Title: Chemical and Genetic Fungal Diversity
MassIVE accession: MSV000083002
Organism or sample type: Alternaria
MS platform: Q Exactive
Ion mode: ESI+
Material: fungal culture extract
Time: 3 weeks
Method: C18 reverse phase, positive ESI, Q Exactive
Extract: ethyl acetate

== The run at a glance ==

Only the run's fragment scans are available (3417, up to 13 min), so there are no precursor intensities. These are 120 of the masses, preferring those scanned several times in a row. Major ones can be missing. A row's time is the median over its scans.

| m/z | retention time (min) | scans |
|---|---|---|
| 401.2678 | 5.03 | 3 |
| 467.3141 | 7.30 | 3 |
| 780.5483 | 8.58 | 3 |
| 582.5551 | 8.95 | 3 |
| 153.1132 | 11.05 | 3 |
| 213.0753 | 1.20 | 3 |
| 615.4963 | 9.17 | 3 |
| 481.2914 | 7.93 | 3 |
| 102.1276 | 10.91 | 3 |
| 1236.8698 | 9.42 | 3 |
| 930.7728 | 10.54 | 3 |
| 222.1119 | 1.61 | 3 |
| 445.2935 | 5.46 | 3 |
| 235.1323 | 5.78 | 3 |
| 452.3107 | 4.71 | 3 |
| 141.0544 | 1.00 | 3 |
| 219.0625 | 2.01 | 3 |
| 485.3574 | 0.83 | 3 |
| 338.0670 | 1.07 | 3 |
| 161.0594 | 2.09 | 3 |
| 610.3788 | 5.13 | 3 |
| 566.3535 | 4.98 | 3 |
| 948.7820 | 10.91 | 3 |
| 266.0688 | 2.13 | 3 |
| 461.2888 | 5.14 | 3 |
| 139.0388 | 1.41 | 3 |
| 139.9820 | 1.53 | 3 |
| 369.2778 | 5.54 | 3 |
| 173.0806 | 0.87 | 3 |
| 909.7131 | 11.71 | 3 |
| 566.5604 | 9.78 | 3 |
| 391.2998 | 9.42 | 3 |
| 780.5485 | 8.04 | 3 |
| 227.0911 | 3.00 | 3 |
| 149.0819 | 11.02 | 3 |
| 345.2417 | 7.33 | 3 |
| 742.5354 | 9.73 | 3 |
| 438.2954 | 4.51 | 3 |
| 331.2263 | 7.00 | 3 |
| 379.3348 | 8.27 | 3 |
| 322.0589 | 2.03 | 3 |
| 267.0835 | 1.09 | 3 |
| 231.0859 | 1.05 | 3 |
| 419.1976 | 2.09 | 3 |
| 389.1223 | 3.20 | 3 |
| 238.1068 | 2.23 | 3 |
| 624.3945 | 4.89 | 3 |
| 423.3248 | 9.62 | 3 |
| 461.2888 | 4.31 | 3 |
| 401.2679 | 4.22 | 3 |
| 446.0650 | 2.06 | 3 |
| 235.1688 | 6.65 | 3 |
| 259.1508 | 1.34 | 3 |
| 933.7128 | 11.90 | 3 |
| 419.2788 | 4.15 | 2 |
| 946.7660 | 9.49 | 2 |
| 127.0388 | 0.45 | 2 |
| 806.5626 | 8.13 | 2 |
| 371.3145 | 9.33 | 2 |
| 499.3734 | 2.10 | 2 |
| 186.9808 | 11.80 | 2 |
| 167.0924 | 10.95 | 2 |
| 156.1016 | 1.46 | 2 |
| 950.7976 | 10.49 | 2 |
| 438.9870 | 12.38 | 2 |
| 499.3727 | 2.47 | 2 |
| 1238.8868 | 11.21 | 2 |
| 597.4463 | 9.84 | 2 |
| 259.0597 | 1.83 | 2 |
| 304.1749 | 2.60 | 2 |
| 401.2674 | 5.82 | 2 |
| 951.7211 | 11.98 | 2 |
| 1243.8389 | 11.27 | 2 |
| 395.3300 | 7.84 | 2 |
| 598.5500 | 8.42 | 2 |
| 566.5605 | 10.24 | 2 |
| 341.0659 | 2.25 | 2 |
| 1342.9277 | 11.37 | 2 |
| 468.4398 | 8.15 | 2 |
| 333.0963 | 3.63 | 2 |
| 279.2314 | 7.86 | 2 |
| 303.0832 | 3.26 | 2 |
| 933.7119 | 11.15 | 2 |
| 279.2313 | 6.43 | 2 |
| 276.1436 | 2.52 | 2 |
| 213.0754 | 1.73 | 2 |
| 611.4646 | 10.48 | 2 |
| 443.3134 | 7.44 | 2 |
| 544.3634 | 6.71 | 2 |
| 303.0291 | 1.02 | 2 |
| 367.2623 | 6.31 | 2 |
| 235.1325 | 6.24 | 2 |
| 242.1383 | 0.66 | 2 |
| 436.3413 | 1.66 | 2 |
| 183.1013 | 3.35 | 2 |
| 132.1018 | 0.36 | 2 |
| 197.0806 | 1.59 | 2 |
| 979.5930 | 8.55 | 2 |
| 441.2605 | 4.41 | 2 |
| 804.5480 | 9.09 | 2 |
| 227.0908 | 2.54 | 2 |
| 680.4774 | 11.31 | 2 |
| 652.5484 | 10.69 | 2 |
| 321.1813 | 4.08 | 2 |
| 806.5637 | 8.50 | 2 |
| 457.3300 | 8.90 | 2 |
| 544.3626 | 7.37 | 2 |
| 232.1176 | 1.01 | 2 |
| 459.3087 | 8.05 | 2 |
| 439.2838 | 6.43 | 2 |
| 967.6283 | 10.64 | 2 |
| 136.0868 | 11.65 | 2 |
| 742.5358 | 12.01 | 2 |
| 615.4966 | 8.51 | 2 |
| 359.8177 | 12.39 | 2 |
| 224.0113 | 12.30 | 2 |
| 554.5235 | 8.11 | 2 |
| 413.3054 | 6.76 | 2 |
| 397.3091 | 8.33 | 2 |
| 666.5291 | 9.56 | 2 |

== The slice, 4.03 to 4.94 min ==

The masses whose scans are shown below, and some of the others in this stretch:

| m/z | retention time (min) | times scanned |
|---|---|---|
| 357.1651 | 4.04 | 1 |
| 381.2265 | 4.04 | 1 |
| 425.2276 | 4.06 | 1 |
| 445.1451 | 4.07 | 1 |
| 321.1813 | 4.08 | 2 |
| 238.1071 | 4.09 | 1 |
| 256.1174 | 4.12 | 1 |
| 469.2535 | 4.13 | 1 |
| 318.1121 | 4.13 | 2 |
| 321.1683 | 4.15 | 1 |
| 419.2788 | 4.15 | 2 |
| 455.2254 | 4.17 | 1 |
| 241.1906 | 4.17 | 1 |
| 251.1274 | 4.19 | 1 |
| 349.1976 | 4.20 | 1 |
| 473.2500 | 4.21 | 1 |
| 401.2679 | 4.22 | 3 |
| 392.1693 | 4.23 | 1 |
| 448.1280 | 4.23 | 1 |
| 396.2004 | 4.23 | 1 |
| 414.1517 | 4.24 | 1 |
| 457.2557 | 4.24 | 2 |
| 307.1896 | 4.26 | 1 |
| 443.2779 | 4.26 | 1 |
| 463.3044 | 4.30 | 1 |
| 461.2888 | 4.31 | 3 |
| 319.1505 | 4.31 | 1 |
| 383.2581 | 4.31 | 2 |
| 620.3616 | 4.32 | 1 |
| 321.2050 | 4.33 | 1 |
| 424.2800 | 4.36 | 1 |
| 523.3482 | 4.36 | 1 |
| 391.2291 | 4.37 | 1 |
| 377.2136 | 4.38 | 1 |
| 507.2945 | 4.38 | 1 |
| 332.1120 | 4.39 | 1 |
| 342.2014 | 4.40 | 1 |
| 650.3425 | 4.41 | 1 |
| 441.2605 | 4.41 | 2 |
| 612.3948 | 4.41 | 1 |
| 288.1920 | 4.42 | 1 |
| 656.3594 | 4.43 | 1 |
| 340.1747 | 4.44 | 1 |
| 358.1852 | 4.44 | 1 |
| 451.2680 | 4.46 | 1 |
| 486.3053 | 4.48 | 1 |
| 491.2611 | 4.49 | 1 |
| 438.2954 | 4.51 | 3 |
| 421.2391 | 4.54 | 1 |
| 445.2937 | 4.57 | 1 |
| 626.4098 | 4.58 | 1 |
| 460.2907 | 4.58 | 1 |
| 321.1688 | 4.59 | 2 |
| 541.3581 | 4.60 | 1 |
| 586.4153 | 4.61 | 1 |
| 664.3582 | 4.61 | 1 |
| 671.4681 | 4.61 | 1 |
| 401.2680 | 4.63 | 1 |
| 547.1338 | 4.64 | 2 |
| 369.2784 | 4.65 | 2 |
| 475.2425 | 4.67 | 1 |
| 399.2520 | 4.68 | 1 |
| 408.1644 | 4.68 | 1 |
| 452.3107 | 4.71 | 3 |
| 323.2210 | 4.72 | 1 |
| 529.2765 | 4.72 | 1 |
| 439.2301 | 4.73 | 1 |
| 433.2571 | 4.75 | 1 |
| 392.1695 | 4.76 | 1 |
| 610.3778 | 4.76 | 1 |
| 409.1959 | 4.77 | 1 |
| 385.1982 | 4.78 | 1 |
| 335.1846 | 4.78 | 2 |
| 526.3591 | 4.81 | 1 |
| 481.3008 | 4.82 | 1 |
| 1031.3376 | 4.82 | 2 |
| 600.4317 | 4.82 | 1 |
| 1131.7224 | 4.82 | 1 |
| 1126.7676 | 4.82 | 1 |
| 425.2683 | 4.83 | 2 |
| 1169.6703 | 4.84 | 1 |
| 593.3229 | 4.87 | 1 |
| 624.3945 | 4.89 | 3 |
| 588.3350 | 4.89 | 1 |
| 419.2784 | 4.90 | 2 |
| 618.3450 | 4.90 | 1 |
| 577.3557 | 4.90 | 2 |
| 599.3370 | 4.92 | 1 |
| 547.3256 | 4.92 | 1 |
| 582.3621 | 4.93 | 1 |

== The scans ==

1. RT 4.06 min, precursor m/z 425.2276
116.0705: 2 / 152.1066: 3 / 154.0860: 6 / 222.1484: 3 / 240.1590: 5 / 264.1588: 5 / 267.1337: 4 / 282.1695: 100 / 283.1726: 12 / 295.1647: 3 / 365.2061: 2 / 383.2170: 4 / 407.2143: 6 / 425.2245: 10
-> Ion formula probably C21H33N2O7+.
Peak formulas, by exact mass: m/z 425.2245 C21H33N2O7+ precursor; m/z 383.2170 C19H31N2O6+ (C2H2O lost); m/z 282.1695 C15H24NO4+ (C6H9NO3 lost); m/z 267.1337 C13H19N2O4+ (C8H14O3 lost); m/z 264.1588 C15H22NO3+ (C6H11NO4 lost); m/z 240.1590 C13H22NO3+ (C8H11NO4 lost); m/z 154.0860 C8H12NO2+

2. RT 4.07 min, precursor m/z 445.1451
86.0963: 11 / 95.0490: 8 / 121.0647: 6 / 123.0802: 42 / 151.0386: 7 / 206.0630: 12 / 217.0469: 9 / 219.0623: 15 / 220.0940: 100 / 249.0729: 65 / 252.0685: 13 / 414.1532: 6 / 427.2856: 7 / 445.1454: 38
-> Fragments with one fitting formula: 123.0802 C8H11O+, 121.0647 C8H9O+, 95.0490 C6H7O+, 86.0963 C5H12N+. No confident formula. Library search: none.

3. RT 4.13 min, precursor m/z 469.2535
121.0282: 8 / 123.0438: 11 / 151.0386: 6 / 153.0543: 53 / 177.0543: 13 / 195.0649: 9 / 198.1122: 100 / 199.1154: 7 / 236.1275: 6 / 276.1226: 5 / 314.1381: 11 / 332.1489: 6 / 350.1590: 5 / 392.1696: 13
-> Fragments with one fitting formula: 153.0543 C8H9O3+, 123.0438 C7H7O2+. Candidate ion formulas, none certain: C23H37N2O8+ 0.45. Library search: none.

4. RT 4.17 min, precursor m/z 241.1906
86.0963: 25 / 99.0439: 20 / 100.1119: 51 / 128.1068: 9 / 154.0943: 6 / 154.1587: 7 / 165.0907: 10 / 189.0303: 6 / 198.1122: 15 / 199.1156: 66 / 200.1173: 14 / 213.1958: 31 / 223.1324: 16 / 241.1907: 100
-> C13H25N2O2+; most likely C13H24N2O2 as [M+H]+. No structure assigned. Class: Carboxylic acids and derivatives.
Possible structures for C13H24N2O2 [M+H]+ (probability): 3,6-di(butan-2-yl)-1-methylpiperazine-2,5-dione, CCC(C)C1NC(=O)C(C(C)CC)N(C)C1=O (0.11); other (0.89)
Peak formulas, by exact mass: m/z 241.1907 C13H25N2O2+ precursor; m/z 213.1958 C12H25N2O+ (CO lost); m/z 154.1587 C10H20N+ (C3H5NO2 lost); m/z 128.1068 C7H14NO+ (C6H11NO lost); m/z 100.1119 C6H14N+ (C7H11NO2 lost); m/z 99.0439 C5H7O2+ (C8H18N2 lost); m/z 86.0963 C5H12N+ (C8H13NO2 lost)

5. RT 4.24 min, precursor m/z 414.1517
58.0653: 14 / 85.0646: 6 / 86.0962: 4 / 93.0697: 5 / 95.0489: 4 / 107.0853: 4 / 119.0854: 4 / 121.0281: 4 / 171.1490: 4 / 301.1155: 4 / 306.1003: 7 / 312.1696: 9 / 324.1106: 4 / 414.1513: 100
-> Fragments with one fitting formula: 171.1490 C9H19N2O+, 119.0854 C9H11+, 107.0853 C8H11+, 95.0489 C6H7O+, 93.0697 C7H9+, 86.0962 C5H12N+, 85.0646 C5H9O+, 58.0653 C3H8N+. Possible markers: 86.0962 (leucine or isoleucine immonium). No confident formula. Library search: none.

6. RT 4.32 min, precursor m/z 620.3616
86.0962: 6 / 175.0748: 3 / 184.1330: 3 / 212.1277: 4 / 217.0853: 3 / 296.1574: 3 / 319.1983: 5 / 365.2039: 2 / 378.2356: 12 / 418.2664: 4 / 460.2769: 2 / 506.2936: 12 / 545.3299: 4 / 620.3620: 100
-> C29H51N5NaO8+; most likely C29H51N5O8 as [M+Na]+. No structure assigned. Class: Carboxylic acids and derivatives.
Peak formulas, by exact mass: m/z 620.3620 C29H51N5NaO8+ precursor; m/z 545.3299 C27H46N4NaO6+ (C2H5NO2 lost); m/z 506.2936 C23H41N5NaO6+ (C6H10O2 lost); m/z 378.2356 C18H33N3NaO4+; m/z 365.2039 C17H30N2NaO5+; m/z 319.1983 C16H28N2NaO3+; m/z 296.1574 C12H23N3NaO4+; m/z 217.0853 C13H13O3+; m/z 212.1277 C11H18NO3+; m/z 184.1330 C10H18NO2+; m/z 175.0748 C11H11O2+; m/z 86.0962 C5H12N+

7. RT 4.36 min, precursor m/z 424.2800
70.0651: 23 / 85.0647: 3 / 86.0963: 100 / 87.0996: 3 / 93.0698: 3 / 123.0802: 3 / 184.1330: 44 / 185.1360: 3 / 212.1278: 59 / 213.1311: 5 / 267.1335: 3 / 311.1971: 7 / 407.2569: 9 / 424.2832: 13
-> C22H38N3O5+; most likely C22H37N3O5 as [M+H]+. No structure assigned.
Peak formulas, by exact mass: m/z 424.2832 C22H38N3O5+ precursor; m/z 212.1278 C11H18NO3+; m/z 184.1330 C10H18NO2+; m/z 86.0963 C5H12N+; m/z 70.0651 C4H8N+

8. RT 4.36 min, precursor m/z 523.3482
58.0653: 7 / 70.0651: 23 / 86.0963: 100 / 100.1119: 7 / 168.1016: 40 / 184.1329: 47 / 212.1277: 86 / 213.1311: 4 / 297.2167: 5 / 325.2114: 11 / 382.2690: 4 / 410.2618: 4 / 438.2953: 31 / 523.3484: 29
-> C27H47N4O6+; most likely C27H46N4O6 as [M+H]+. No structure assigned. Class: Peptidomimetics.
Peak formulas, by exact mass: m/z 523.3484 C27H47N4O6+ precursor; m/z 438.2953 C23H40N3O5+ (C4H7NO lost); m/z 382.2690 C20H36N3O4+ (C7H11NO2 lost); m/z 325.2114 C17H29N2O4+ (C10H18N2O2 lost); m/z 297.2167 C16H29N2O3+; m/z 212.1277 C11H18NO3+; m/z 184.1329 C10H18NO2+; m/z 168.1016 C9H14NO2+; m/z 100.1119 C6H14N+; m/z 86.0963 C5H12N+; m/z 70.0651 C4H8N+; m/z 58.0653 C3H8N+

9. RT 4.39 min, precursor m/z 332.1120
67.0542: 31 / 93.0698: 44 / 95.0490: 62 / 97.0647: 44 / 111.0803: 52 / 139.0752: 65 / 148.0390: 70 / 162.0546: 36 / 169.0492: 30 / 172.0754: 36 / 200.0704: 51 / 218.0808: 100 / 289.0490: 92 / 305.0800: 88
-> Ion formula C17H18NO6+; adduct and structure open.
Peak formulas, by exact mass: m/z 218.0808 C12H12NO3+ (C5H6O3 lost); m/z 200.0704 C12H10NO2+ (C5H8O4 lost); m/z 172.0754 C11H10NO+ (C6H8O5 lost); m/z 169.0492 C8H9O4+ (C9H9NO2 lost); m/z 162.0546 C9H8NO2+ (C8H10O4 lost); m/z 148.0390 C8H6NO2+ (C9H12O4 lost); m/z 139.0752 C8H11O2+ (C9H7NO4 lost); m/z 111.0803 C7H11O+; m/z 97.0647 C6H9O+; m/z 95.0490 C6H7O+; m/z 93.0698 C7H9+; m/z 67.0542 C5H7+

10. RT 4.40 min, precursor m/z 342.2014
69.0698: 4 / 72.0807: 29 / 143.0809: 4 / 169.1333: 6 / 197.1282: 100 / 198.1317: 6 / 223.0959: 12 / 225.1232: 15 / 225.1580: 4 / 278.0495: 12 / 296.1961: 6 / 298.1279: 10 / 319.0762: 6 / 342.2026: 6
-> C16H28N3O5+; most likely C16H27N3O5 as [M+H]+. No structure assigned. Class: Carboxylic acids and derivatives.
Peak formulas, by exact mass: m/z 342.2026 C16H28N3O5+ precursor; m/z 296.1961 C15H26N3O3+ (CH2O2 lost); m/z 225.1232 C11H17N2O3+ (C5H11NO2 lost); m/z 223.0959 C12H15O4+ (C4H13N3O lost); m/z 197.1282 C10H17N2O2+ (C6H11NO3 lost); m/z 169.1333 C9H17N2O+ (C7H11NO4 lost); m/z 143.0809 C6H11N2O2+ (C10H17NO3 lost); m/z 72.0807 C4H10N+

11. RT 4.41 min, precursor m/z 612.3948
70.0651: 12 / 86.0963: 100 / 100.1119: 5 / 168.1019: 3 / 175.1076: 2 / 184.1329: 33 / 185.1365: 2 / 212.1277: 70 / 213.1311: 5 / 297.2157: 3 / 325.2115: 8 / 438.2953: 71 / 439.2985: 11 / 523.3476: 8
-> C30H54N5O8+; most likely C30H53N5O8 as [M+H]+. No structure assigned.
Peak formulas, by exact mass: m/z 523.3476 C27H47N4O6+ (C3H7NO2 lost); m/z 438.2953 C23H40N3O5+ (C7H14N2O3 lost); m/z 325.2115 C17H29N2O4+; m/z 212.1277 C11H18NO3+; m/z 184.1329 C10H18NO2+; m/z 100.1119 C6H14N+; m/z 86.0963 C5H12N+; m/z 70.0651 C4H8N+

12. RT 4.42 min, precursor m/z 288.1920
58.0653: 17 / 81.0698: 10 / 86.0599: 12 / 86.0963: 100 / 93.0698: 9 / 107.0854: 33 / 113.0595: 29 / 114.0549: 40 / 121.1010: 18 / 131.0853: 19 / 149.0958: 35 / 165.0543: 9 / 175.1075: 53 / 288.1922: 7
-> Ion formula probably C13H26N3O4+. Class: Carboxylic acids and derivatives.
Peak formulas, by exact mass: m/z 288.1922 C13H26N3O4+ precursor; m/z 175.1075 C7H15N2O3+ (C6H11NO lost); m/z 149.0958 C10H13O+; m/z 131.0853 C10H11+; m/z 114.0549 C5H8NO2+ (C8H18N2O2 lost); m/z 113.0595 C6H9O2+ (C7H17N3O2 lost); m/z 107.0854 C8H11+ (C5H15N3O4 lost); m/z 93.0698 C7H9+ (C6H17N3O4 lost); m/z 86.0963 C5H12N+; m/z 86.0599 C4H8NO+; m/z 81.0698 C6H9+; m/z 58.0653 C3H8N+

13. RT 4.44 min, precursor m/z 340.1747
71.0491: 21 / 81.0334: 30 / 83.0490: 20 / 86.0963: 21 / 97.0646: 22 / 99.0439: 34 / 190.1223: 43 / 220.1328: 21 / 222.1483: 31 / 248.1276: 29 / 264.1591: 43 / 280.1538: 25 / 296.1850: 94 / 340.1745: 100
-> Ion formula C17H26NO6+; adduct and structure open.
Peak formulas, by exact mass: m/z 340.1745 C17H26NO6+ precursor; m/z 296.1850 C16H26NO4+ (CO2 lost); m/z 280.1538 C15H22NO4+ (C2H4O2 lost); m/z 264.1591 C15H22NO3+ (C2H4O3 lost); m/z 248.1276 C14H18NO3+ (C3H8O3 lost); m/z 222.1483 C13H20NO2+ (C4H6O4 lost); m/z 220.1328 C13H18NO2+ (C4H8O4 lost); m/z 190.1223 C12H16NO+ (C5H10O5 lost); m/z 99.0439 C5H7O2+; m/z 97.0646 C6H9O+; m/z 86.0963 C5H12N+; m/z 83.0490 C5H7O+; m/z 81.0334 C5H5O+; m/z 71.0491 C4H7O+

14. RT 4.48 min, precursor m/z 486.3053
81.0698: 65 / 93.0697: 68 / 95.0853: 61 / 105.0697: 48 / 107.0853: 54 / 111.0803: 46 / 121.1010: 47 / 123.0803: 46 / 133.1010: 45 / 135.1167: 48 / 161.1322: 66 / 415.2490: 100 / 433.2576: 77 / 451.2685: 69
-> C25H44NO8+; most likely C25H40O8 as [M+NH4]+. No structure assigned.
Peak formulas, by exact mass: m/z 451.2685 C25H39O7+ (H2O + NH3 lost); m/z 433.2576 C25H37O6+ (2 H2O + NH3 lost); m/z 161.1322 C12H17+; m/z 135.1167 C10H15+; m/z 133.1010 C10H13+; m/z 123.0803 C8H11O+; m/z 111.0803 C7H11O+; m/z 107.0853 C8H11+; m/z 105.0697 C8H9+; m/z 95.0853 C7H11+; m/z 93.0697 C7H9+; m/z 81.0698 C6H9+

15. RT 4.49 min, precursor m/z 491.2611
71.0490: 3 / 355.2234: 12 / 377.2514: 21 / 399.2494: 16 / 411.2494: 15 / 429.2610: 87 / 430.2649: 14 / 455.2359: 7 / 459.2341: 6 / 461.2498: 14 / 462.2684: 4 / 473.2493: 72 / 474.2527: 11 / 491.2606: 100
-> Elutes with scan 14, and the two masses fit one molecule, C25H40O8, as [M+NH4]+ there and [M+Na]+ here. That would make the ion C25H40NaO8+.
Peak formulas, by exact mass: m/z 491.2606 C25H40NaO8+ precursor; m/z 473.2493 C25H38NaO7+ (H2O lost); m/z 461.2498 C24H38NaO7+ (CH2O lost); m/z 459.2341 C24H36NaO7+ (CH4O lost); m/z 429.2610 C24H38NaO5+ (CH2O3 lost); m/z 411.2494 C24H36NaO4+ (CH4O4 lost); m/z 399.2494 C23H36NaO4+ (C2H4O4 lost); m/z 377.2514 C19H37O7+ (C6H3NaO lost); m/z 355.2234 C21H32NaO3+ (C4H8O5 lost)

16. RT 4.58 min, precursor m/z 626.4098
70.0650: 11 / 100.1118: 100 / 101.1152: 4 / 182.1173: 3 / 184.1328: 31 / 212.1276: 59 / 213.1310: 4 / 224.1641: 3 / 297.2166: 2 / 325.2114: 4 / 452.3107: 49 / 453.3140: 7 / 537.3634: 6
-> C31H56N5O8+; most likely C31H55N5O8 as [M+H]+. No structure assigned.
Peak formulas, by exact mass: m/z 537.3634 C28H49N4O6+ (C3H7NO2 lost); m/z 452.3107 C24H42N3O5+ (C7H14N2O3 lost); m/z 325.2114 C17H29N2O4+; m/z 212.1276 C11H18NO3+; m/z 184.1328 C10H18NO2+; m/z 100.1118 C6H14N+; m/z 70.0650 C4H8N+

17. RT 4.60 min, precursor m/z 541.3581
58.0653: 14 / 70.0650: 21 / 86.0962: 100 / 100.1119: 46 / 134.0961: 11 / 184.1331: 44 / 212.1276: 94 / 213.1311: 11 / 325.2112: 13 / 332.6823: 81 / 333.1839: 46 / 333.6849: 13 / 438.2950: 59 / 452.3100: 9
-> C27H49N4O7+; most likely C27H48N4O7 as [M+H]+. No structure assigned. Class: Carboxylic acids and derivatives.
Peak formulas, by exact mass: m/z 452.3100 C24H42N3O5+ (C3H7NO2 lost); m/z 438.2950 C23H40N3O5+ (C4H9NO2 lost); m/z 325.2112 C17H29N2O4+; m/z 212.1276 C11H18NO3+; m/z 184.1331 C10H18NO2+; m/z 134.0961 C9H12N+; m/z 100.1119 C6H14N+; m/z 86.0962 C5H12N+; m/z 70.0650 C4H8N+; m/z 58.0653 C3H8N+

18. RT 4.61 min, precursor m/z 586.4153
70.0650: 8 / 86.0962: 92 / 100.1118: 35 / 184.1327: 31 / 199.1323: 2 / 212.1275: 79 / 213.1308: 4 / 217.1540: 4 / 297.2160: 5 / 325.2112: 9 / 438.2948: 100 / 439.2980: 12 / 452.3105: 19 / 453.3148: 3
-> C29H56N5O7+; most likely C29H52N4O7 as [M+NH4]+. No structure assigned.
Peak formulas, by exact mass: m/z 452.3105 C24H42N3O5+ (C5H14N2O2 lost); m/z 438.2948 C23H40N3O5+ (C6H16N2O2 lost); m/z 325.2112 C17H29N2O4+; m/z 297.2160 C16H29N2O3+; m/z 212.1275 C11H18NO3+; m/z 184.1327 C10H18NO2+; m/z 100.1118 C6H14N+; m/z 86.0962 C5H12N+; m/z 70.0650 C4H8N+

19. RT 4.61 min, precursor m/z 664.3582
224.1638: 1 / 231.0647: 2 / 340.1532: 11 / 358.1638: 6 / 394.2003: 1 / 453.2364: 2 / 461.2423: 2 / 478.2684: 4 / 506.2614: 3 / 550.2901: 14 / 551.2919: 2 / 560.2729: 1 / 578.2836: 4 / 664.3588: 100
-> Candidate ion formulas, none certain: C37H50N3O8+ 0.17. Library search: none.

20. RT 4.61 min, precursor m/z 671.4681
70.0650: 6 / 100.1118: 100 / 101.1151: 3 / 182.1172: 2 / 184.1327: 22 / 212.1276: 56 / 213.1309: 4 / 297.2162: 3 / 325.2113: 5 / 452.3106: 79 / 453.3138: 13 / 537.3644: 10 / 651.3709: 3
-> C33H63N6O8+; most likely C33H59N5O8 as [M+NH4]+. No structure assigned.
Peak formulas, by exact mass: m/z 537.3644 C28H49N4O6+ (C5H14N2O2 lost); m/z 452.3106 C24H42N3O5+; m/z 325.2113 C17H29N2O4+; m/z 212.1276 C11H18NO3+; m/z 184.1327 C10H18NO2+; m/z 100.1118 C6H14N+; m/z 70.0650 C4H8N+

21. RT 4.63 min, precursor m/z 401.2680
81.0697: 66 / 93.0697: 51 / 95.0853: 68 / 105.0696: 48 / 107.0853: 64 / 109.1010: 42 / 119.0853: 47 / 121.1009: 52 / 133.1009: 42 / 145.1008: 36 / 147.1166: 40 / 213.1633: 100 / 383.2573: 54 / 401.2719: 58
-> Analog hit: Bufalin | CC12CCC(O)CC1CCC1C2CCC2(C)C(c3ccc(=O)oc3)CCC12O | [M+H]+ | delta +14.0157 | +CH2. So [M+H]+ of C25H36O4. Treat the relationship as a lead only.
Peak formulas, by exact mass: m/z 401.2719 C25H37O4+ precursor; m/z 383.2573 C25H35O3+ (H2O lost); m/z 213.1633 C16H21+ (C9H16O4 lost); m/z 147.1166 C11H15+; m/z 145.1008 C11H13+; m/z 133.1009 C10H13+; m/z 119.0853 C9H11+; m/z 109.1010 C8H13+; m/z 107.0853 C8H11+; m/z 105.0696 C8H9+; m/z 95.0853 C7H11+; m/z 93.0697 C7H9+; m/z 81.0697 C6H9+

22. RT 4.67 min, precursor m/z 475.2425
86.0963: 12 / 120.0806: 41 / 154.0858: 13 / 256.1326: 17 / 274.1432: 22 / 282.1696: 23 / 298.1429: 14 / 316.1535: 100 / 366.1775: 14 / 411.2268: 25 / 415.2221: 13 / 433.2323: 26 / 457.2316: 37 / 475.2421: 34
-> C25H35N2O7+ fits the precursor's mass; [M+H]+ of C25H34N2O7. Structure not assigned.
Peak formulas, by exact mass: m/z 475.2421 C25H35N2O7+ precursor; m/z 457.2316 C25H33N2O6+ (H2O lost); m/z 433.2323 C23H33N2O6+ (C2H2O lost); m/z 415.2221 C23H31N2O5+ (C2H4O2 lost); m/z 411.2268 C24H31N2O4+ (CH2O2 + H2O lost); m/z 366.1775 C18H26N2O6+•; m/z 316.1535 C18H22NO4+ (C7H13NO3 lost); m/z 298.1429 C18H20NO3+ (C7H15NO4 lost); m/z 282.1696 C15H24NO4+ (C10H11NO3 lost); m/z 274.1432 C16H20NO3+; m/z 256.1326 C16H18NO2+; m/z 154.0858 C8H12NO2+; m/z 120.0806 C8H10N+; m/z 86.0963 C5H12N+

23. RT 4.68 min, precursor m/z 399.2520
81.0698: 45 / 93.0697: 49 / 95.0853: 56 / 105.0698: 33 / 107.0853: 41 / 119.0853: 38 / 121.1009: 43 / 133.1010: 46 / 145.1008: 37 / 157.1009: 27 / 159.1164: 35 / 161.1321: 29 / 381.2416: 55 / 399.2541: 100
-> Ion formula C25H35O4+; adduct and structure open.
Peak formulas, by exact mass: m/z 399.2541 C25H35O4+ precursor; m/z 381.2416 C25H33O3+ (H2O lost); m/z 161.1321 C12H17+; m/z 159.1164 C12H15+; m/z 157.1009 C12H13+; m/z 145.1008 C11H13+; m/z 133.1010 C10H13+; m/z 119.0853 C9H11+; m/z 107.0853 C8H11+; m/z 105.0698 C8H9+; m/z 95.0853 C7H11+; m/z 93.0697 C7H9+; m/z 81.0698 C6H9+

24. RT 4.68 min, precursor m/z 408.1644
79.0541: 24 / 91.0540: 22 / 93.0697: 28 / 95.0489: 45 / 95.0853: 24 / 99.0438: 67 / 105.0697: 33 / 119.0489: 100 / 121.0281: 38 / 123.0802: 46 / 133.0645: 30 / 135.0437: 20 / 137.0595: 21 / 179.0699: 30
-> C20H26NO8+; most likely C20H22O8 as [M+NH4]+. No structure assigned.
Peak formulas, by exact mass: m/z 179.0699 C10H11O3+; m/z 137.0595 C8H9O2+; m/z 135.0437 C8H7O2+; m/z 133.0645 C9H9O+; m/z 123.0802 C8H11O+; m/z 121.0281 C7H5O2+; m/z 119.0489 C8H7O+; m/z 105.0697 C8H9+; m/z 99.0438 C5H7O2+; m/z 95.0853 C7H11+; m/z 95.0489 C6H7O+; m/z 93.0697 C7H9+; m/z 91.0540 C7H7+; m/z 79.0541 C6H7+

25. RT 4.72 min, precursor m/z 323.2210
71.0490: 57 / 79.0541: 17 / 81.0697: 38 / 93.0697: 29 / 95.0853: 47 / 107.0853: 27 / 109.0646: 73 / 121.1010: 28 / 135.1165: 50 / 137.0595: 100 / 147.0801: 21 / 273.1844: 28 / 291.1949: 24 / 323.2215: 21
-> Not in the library, but it fragments like 5-(1,2,4a,5-tetramethyl-7-oxo-3,4,8,8a-tetrahydro-2H-naphthalen-1-yl)-3-methylpentanoic acid (CC1=CC(=O)CC2C1(C)CCC(C)C2(C)CCC(C)CC(=O)O) offset by +1.9793 = +O -CH2. Ion C19H31O4+, neutral C19H30O4. The formula is firmer than the structure.
Peak formulas, by exact mass: m/z 323.2215 C19H31O4+ precursor; m/z 147.0801 C10H11O+ (C9H20O3 lost); m/z 137.0595 C8H9O2+ (C11H22O2 lost); m/z 135.1165 C10H15+ (C9H16O4 lost); m/z 109.0646 C7H9O+; m/z 107.0853 C8H11+; m/z 95.0853 C7H11+; m/z 93.0697 C7H9+; m/z 81.0697 C6H9+; m/z 79.0541 C6H7+; m/z 71.0490 C4H7O+

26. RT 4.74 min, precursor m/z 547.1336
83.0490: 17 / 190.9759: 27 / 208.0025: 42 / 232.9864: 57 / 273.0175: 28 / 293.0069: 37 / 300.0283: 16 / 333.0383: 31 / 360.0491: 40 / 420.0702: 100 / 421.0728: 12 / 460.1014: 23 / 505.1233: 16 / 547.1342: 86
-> Losses from the precursor: C2H2O to 505.1233. Fragments with one fitting formula: 83.0490 C5H7O+. No confident formula. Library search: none.

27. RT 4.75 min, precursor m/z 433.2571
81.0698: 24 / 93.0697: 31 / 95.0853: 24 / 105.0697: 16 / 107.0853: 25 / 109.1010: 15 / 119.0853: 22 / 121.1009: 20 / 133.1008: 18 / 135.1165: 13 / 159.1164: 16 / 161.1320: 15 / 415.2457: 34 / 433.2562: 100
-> Level 3: related to the [M+H]+ ion of Gamabufotalin, CC12CCC(O)CC1CCC1C2C(O)CC2(C)C(c3ccc(=O)oc3)CCC12O, with +CH2O (+30.0106 Da). That gives C25H36O6 ([M+H]+). Treat the relationship as a lead only.
Peak formulas, by exact mass: m/z 433.2562 C25H37O6+ precursor; m/z 161.1320 C12H17+; m/z 159.1164 C12H15+; m/z 135.1165 C10H15+; m/z 133.1008 C10H13+; m/z 119.0853 C9H11+; m/z 109.1010 C8H13+; m/z 107.0853 C8H11+; m/z 105.0697 C8H9+; m/z 95.0853 C7H11+; m/z 93.0697 C7H9+; m/z 81.0698 C6H9+

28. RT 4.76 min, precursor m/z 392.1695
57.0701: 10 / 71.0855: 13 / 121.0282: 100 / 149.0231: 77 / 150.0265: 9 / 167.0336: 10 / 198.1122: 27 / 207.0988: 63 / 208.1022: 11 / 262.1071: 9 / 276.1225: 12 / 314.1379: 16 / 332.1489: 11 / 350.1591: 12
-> C20H26NO7+; most likely C20H25NO7 as [M+H]+. No structure assigned.
Peak formulas, by exact mass: m/z 350.1591 C18H24NO6+ (C2H2O lost); m/z 332.1489 C18H22NO5+ (C2H4O2 lost); m/z 314.1379 C18H20NO4+ (C2H6O3 lost); m/z 276.1225 C15H18NO4+ (C5H8O3 lost); m/z 262.1071 C14H16NO4+ (C6H10O3 lost); m/z 198.1122 C10H16NO3+ (C10H10O4 lost); m/z 167.0336 C8H7O4+; m/z 149.0231 C8H5O3+; m/z 121.0282 C7H5O2+; m/z 71.0855 C5H11+; m/z 57.0701 C4H9+

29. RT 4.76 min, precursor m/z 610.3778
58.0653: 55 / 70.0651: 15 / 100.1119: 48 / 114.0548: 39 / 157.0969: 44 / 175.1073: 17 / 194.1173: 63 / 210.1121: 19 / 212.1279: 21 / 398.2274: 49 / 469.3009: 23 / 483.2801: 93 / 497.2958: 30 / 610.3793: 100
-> C30H52N5O8+; most likely C30H51N5O8 as [M+H]+. No structure assigned. Class: Peptidomimetics.
Peak formulas, by exact mass: m/z 610.3793 C30H52N5O8+ precursor; m/z 497.2958 C24H41N4O7+ (C6H11NO lost); m/z 483.2801 C23H39N4O7+ (C7H13NO lost); m/z 469.3009 C23H41N4O6+ (C7H11NO2 lost); m/z 398.2274 C19H32N3O6+; m/z 212.1279 C11H18NO3+; m/z 210.1121 C11H16NO3+; m/z 194.1173 C11H16NO2+; m/z 175.1073 C7H15N2O3+; m/z 157.0969 C7H13N2O2+; m/z 114.0548 C5H8NO2+; m/z 100.1119 C6H14N+; m/z 70.0651 C4H8N+; m/z 58.0653 C3H8N+

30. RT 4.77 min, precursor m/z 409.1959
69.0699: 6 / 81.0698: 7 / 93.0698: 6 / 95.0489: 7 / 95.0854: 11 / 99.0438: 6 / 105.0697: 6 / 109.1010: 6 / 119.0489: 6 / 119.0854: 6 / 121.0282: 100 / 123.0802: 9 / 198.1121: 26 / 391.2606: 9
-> Comes out with scan 28, and the two masses fit one molecule, C20H25NO7, as [M+H]+ there and [M+NH4]+ here. That would make the ion C20H29N2O7+.
Peak formulas, by exact mass: m/z 198.1121 C10H16NO3+; m/z 123.0802 C8H11O+; m/z 121.0282 C7H5O2+; m/z 119.0854 C9H11+; m/z 119.0489 C8H7O+; m/z 109.1010 C8H13+; m/z 105.0697 C8H9+; m/z 99.0438 C5H7O2+; m/z 95.0854 C7H11+; m/z 95.0489 C6H7O+; m/z 93.0698 C7H9+; m/z 81.0698 C6H9+; m/z 69.0699 C5H9+

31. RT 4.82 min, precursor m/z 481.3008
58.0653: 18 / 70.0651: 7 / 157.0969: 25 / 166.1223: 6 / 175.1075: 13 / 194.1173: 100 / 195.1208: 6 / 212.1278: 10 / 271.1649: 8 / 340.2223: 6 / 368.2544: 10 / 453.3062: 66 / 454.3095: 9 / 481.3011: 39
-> C24H41N4O6+; most likely C24H40N4O6 as [M+H]+. No structure assigned. Class: Peptidomimetics.
Peak formulas, by exact mass: m/z 481.3011 C24H41N4O6+ precursor; m/z 453.3062 C23H41N4O5+ (CO lost); m/z 368.2544 C19H34N3O4+ (C5H7NO2 lost); m/z 340.2223 C17H30N3O4+ (C7H11NO2 lost); m/z 271.1649 C13H23N2O4+; m/z 212.1278 C11H18NO3+; m/z 194.1173 C11H16NO2+; m/z 175.1075 C7H15N2O3+; m/z 166.1223 C10H16NO+; m/z 157.0969 C7H13N2O2+; m/z 70.0651 C4H8N+; m/z 58.0653 C3H8N+

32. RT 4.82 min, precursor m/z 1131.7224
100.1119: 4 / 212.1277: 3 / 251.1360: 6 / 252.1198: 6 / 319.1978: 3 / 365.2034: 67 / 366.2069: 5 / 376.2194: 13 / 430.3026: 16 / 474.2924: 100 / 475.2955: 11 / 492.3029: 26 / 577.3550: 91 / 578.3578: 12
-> Ion formula C56H100N8NaO14+; adduct and structure open. Class: Carboxylic acids and derivatives.
Peak formulas, by exact mass: m/z 100.1119 C6H14N+

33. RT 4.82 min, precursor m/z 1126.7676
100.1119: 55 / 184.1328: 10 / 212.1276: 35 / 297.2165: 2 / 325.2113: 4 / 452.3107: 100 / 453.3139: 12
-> Ion formula C56H104N9O14+; adduct and structure open. This ion alone may not settle the call.
Peak formulas, by exact mass: m/z 452.3107 C24H42N3O5+; m/z 325.2113 C17H29N2O4+; m/z 212.1276 C11H18NO3+; m/z 184.1328 C10H18NO2+; m/z 100.1119 C6H14N+

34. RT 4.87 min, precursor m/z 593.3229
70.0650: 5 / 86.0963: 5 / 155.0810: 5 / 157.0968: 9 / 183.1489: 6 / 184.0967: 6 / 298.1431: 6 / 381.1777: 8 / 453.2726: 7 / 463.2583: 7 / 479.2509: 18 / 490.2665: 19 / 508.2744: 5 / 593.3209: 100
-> Fragments with one fitting formula: 157.0968 C7H13N2O2+, 155.0810 C7H11N2O2+, 86.0963 C5H12N+, 70.0650 C4H8N+. Possible markers: 86.0963 (leucine or isoleucine immonium), 70.0650 (proline immonium). No confident formula. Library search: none.

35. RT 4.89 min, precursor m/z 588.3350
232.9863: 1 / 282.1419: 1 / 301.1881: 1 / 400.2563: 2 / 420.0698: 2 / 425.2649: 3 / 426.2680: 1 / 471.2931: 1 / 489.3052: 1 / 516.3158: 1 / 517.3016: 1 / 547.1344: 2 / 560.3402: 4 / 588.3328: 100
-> C28H47N5NaO7+; most likely C28H47N5O7 as [M+Na]+. No structure assigned. Class: Peptidomimetics.
Peak formulas, by exact mass: m/z 588.3328 C28H47N5NaO7+ precursor; m/z 560.3402 C27H47N5NaO6+ (CO lost); m/z 517.3016 C27H41N4O6+; m/z 471.2931 C24H40N4NaO4+ (C4H7NO3 lost); m/z 426.2680 C18H37N5NaO5+ (C10H10O2 lost); m/z 400.2563 C21H35N3NaO3+ (C7H12N2O4 lost); m/z 301.1881 C16H26N2NaO2+; m/z 282.1419 C11H21N3NaO4+

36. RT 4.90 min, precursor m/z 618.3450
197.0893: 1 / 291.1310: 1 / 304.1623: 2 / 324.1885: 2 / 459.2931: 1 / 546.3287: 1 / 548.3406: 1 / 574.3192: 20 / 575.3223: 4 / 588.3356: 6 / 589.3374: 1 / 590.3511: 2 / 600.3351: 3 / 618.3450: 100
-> C29H49N5NaO8+; most likely C29H49N5O8 as [M+Na]+. No structure assigned. Class: Peptidomimetics.
Peak formulas, by exact mass: m/z 618.3450 C29H49N5NaO8+ precursor; m/z 600.3351 C29H47N5NaO7+ (H2O lost); m/z 590.3511 C28H49N5NaO7+ (CO lost); m/z 588.3356 C28H47N5NaO7+ (CH2O lost); m/z 574.3192 C27H45N5NaO7+ (C2H4O lost); m/z 546.3287 C28H44N5O6+; m/z 324.1885 C14H27N3NaO4+; m/z 304.1623 C14H23N3NaO3+

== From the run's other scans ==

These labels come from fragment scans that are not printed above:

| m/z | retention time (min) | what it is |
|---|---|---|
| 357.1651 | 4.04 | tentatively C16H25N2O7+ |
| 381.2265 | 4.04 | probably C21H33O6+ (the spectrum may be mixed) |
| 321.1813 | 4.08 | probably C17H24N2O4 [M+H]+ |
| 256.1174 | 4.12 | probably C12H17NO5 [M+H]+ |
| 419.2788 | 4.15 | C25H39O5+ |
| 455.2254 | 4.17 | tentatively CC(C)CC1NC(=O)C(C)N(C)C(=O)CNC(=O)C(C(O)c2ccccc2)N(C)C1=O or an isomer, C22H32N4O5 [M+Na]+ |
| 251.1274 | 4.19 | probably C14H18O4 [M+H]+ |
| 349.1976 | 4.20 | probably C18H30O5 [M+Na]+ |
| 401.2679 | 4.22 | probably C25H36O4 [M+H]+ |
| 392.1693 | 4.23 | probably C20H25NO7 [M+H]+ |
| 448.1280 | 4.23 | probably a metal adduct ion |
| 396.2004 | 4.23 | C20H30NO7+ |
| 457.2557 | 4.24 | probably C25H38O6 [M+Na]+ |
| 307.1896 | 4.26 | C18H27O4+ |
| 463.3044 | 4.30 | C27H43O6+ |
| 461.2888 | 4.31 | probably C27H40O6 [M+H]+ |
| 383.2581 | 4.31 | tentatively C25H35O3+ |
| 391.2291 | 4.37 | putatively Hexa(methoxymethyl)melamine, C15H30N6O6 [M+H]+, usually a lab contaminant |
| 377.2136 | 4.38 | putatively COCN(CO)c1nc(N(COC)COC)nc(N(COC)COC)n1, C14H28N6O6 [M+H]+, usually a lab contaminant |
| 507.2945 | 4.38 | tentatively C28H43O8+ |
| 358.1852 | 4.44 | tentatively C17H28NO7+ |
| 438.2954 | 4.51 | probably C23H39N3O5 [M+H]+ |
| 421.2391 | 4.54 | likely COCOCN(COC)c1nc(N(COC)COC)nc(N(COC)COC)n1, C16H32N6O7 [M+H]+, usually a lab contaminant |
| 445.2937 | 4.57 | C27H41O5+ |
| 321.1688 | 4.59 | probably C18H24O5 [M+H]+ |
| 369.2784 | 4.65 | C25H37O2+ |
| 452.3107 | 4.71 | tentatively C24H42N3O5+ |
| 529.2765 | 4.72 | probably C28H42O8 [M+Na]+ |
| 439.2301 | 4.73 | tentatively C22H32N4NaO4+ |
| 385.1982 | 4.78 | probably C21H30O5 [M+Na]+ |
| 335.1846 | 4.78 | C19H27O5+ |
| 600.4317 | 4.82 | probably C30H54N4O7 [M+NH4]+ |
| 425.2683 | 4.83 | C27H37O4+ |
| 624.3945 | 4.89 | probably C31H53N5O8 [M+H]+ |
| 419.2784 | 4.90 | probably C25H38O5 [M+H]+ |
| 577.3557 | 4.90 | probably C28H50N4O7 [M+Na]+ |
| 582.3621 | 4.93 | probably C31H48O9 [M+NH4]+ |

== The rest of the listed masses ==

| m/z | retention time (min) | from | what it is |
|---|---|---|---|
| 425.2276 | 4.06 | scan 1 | tentatively C21H33N2O7+ |
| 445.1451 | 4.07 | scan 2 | unknown |
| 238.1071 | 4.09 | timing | probably [M+H-H2O]+ of the molecule that gives 256.1174 (C12H17NO5) |
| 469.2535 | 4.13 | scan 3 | unknown |
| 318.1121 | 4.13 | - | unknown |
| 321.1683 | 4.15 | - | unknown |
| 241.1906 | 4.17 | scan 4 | probably C13H24N2O2 [M+H]+ |
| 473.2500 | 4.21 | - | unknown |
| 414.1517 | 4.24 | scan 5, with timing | probably [M+Na]+ of the molecule that gives 392.1693 (C20H25NO7) |
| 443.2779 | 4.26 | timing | probably [M+H-H2O]+ of the molecule that gives 461.2888 (C27H40O6) |
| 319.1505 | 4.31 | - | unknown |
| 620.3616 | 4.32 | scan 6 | probably C29H51N5O8 [M+Na]+ |
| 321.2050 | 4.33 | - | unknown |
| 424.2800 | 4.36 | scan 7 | probably C22H37N3O5 [M+H]+ |
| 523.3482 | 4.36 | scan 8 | probably C27H46N4O6 [M+H]+ |
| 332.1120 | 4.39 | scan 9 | C17H18NO6+ |
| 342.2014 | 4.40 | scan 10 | probably C16H27N3O5 [M+H]+ |
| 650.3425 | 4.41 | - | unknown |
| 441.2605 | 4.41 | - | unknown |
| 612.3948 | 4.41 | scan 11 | probably C30H53N5O8 [M+H]+ |
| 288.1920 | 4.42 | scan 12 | tentatively C13H26N3O4+ |
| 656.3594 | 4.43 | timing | probably [M+2Na-H]+ of the molecule that gives 612.3948 (C30H53N5O8) |
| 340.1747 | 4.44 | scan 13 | C17H26NO6+ |
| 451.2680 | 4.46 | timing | probably [M+H-H2O]+ of the molecule that gives 486.3053 (C25H40O8) |
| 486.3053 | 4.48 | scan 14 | probably C25H40O8 [M+NH4]+ |
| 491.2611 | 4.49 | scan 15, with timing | probably [M+Na]+ of the molecule that gives 486.3053 (C25H40O8) |
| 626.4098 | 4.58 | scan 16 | probably C31H55N5O8 [M+H]+ |
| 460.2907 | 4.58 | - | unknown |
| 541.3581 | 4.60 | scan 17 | probably C27H48N4O7 [M+H]+ |
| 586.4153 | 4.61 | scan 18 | probably C29H52N4O7 [M+NH4]+ |
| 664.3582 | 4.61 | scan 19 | unknown |
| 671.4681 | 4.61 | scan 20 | probably C33H59N5O8 [M+NH4]+ |
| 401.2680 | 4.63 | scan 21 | probably C25H36O4 [M+H]+ |
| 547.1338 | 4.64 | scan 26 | unknown |
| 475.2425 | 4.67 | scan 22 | probably C25H34N2O7 [M+H]+ |
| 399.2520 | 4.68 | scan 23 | C25H35O4+ |
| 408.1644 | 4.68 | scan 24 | probably C20H22O8 [M+NH4]+ |
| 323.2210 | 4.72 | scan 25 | C19H31O4+ |
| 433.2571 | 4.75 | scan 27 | probably C25H36O6 [M+H]+ |
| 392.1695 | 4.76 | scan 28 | probably C20H25NO7 [M+H]+ |
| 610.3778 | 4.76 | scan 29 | probably C30H51N5O8 [M+H]+ |
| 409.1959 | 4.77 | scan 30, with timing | probably [M+NH4]+ of the molecule that gives 392.1695 (C20H25NO7) |
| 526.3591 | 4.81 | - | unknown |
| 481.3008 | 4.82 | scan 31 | probably C24H40N4O6 [M+H]+ |
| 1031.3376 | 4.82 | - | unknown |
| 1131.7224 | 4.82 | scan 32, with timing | probably [2M+Na]+ of the molecule that gives 577.3557 (C28H50N4O7) |
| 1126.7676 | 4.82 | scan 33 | probably C56H104N9O14+ |
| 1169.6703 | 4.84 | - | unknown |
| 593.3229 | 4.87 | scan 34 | unknown |
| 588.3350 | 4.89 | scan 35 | probably C28H47N5O7 [M+Na]+ |
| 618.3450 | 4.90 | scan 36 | probably C29H49N5O8 [M+Na]+ |
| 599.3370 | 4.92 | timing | probably [M+2Na-H]+ of the molecule that gives 577.3557 (C28H50N4O7) |
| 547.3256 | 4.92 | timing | probably [M+H-H2O]+ of the molecule that gives 582.3621 (C31H48O9) |

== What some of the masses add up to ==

- At 4.12 min, 2 masses probably come from one molecule, C12H17NO5: 256.1174 [M+H]+ and 238.1071 [M+H-H2O]+.
- At 4.23 min, 2 masses probably come from one molecule, C20H25NO7: 392.1693 [M+H]+ and 414.1517 [M+Na]+.
- At 4.31 min, 2 masses probably come from one molecule, C27H40O6: 461.2888 [M+H]+ and 443.2779 [M+H-H2O]+.
- At 4.41 min, 2 masses probably come from one molecule, C30H53N5O8: 612.3948 [M+H]+ and 656.3594 [M+2Na-H]+.
- At 4.48 min, 3 masses probably come from one molecule, C25H40O8: 486.3053 [M+NH4]+, 491.2611 [M+Na]+ and 451.2680 [M+H-H2O]+.
- At 4.76 min, 2 masses probably come from one molecule, C20H25NO7: 392.1695 [M+H]+ and 409.1959 [M+NH4]+.
- At 4.90 min, 3 masses probably come from one molecule, C28H50N4O7: 577.3557 [M+Na]+, 599.3370 [M+2Na-H]+ and 1131.7224 [2M+Na]+.
- At 4.93 min, 2 masses probably come from one molecule, C31H48O9: 582.3621 [M+NH4]+ and 547.3256 [M+H-H2O]+.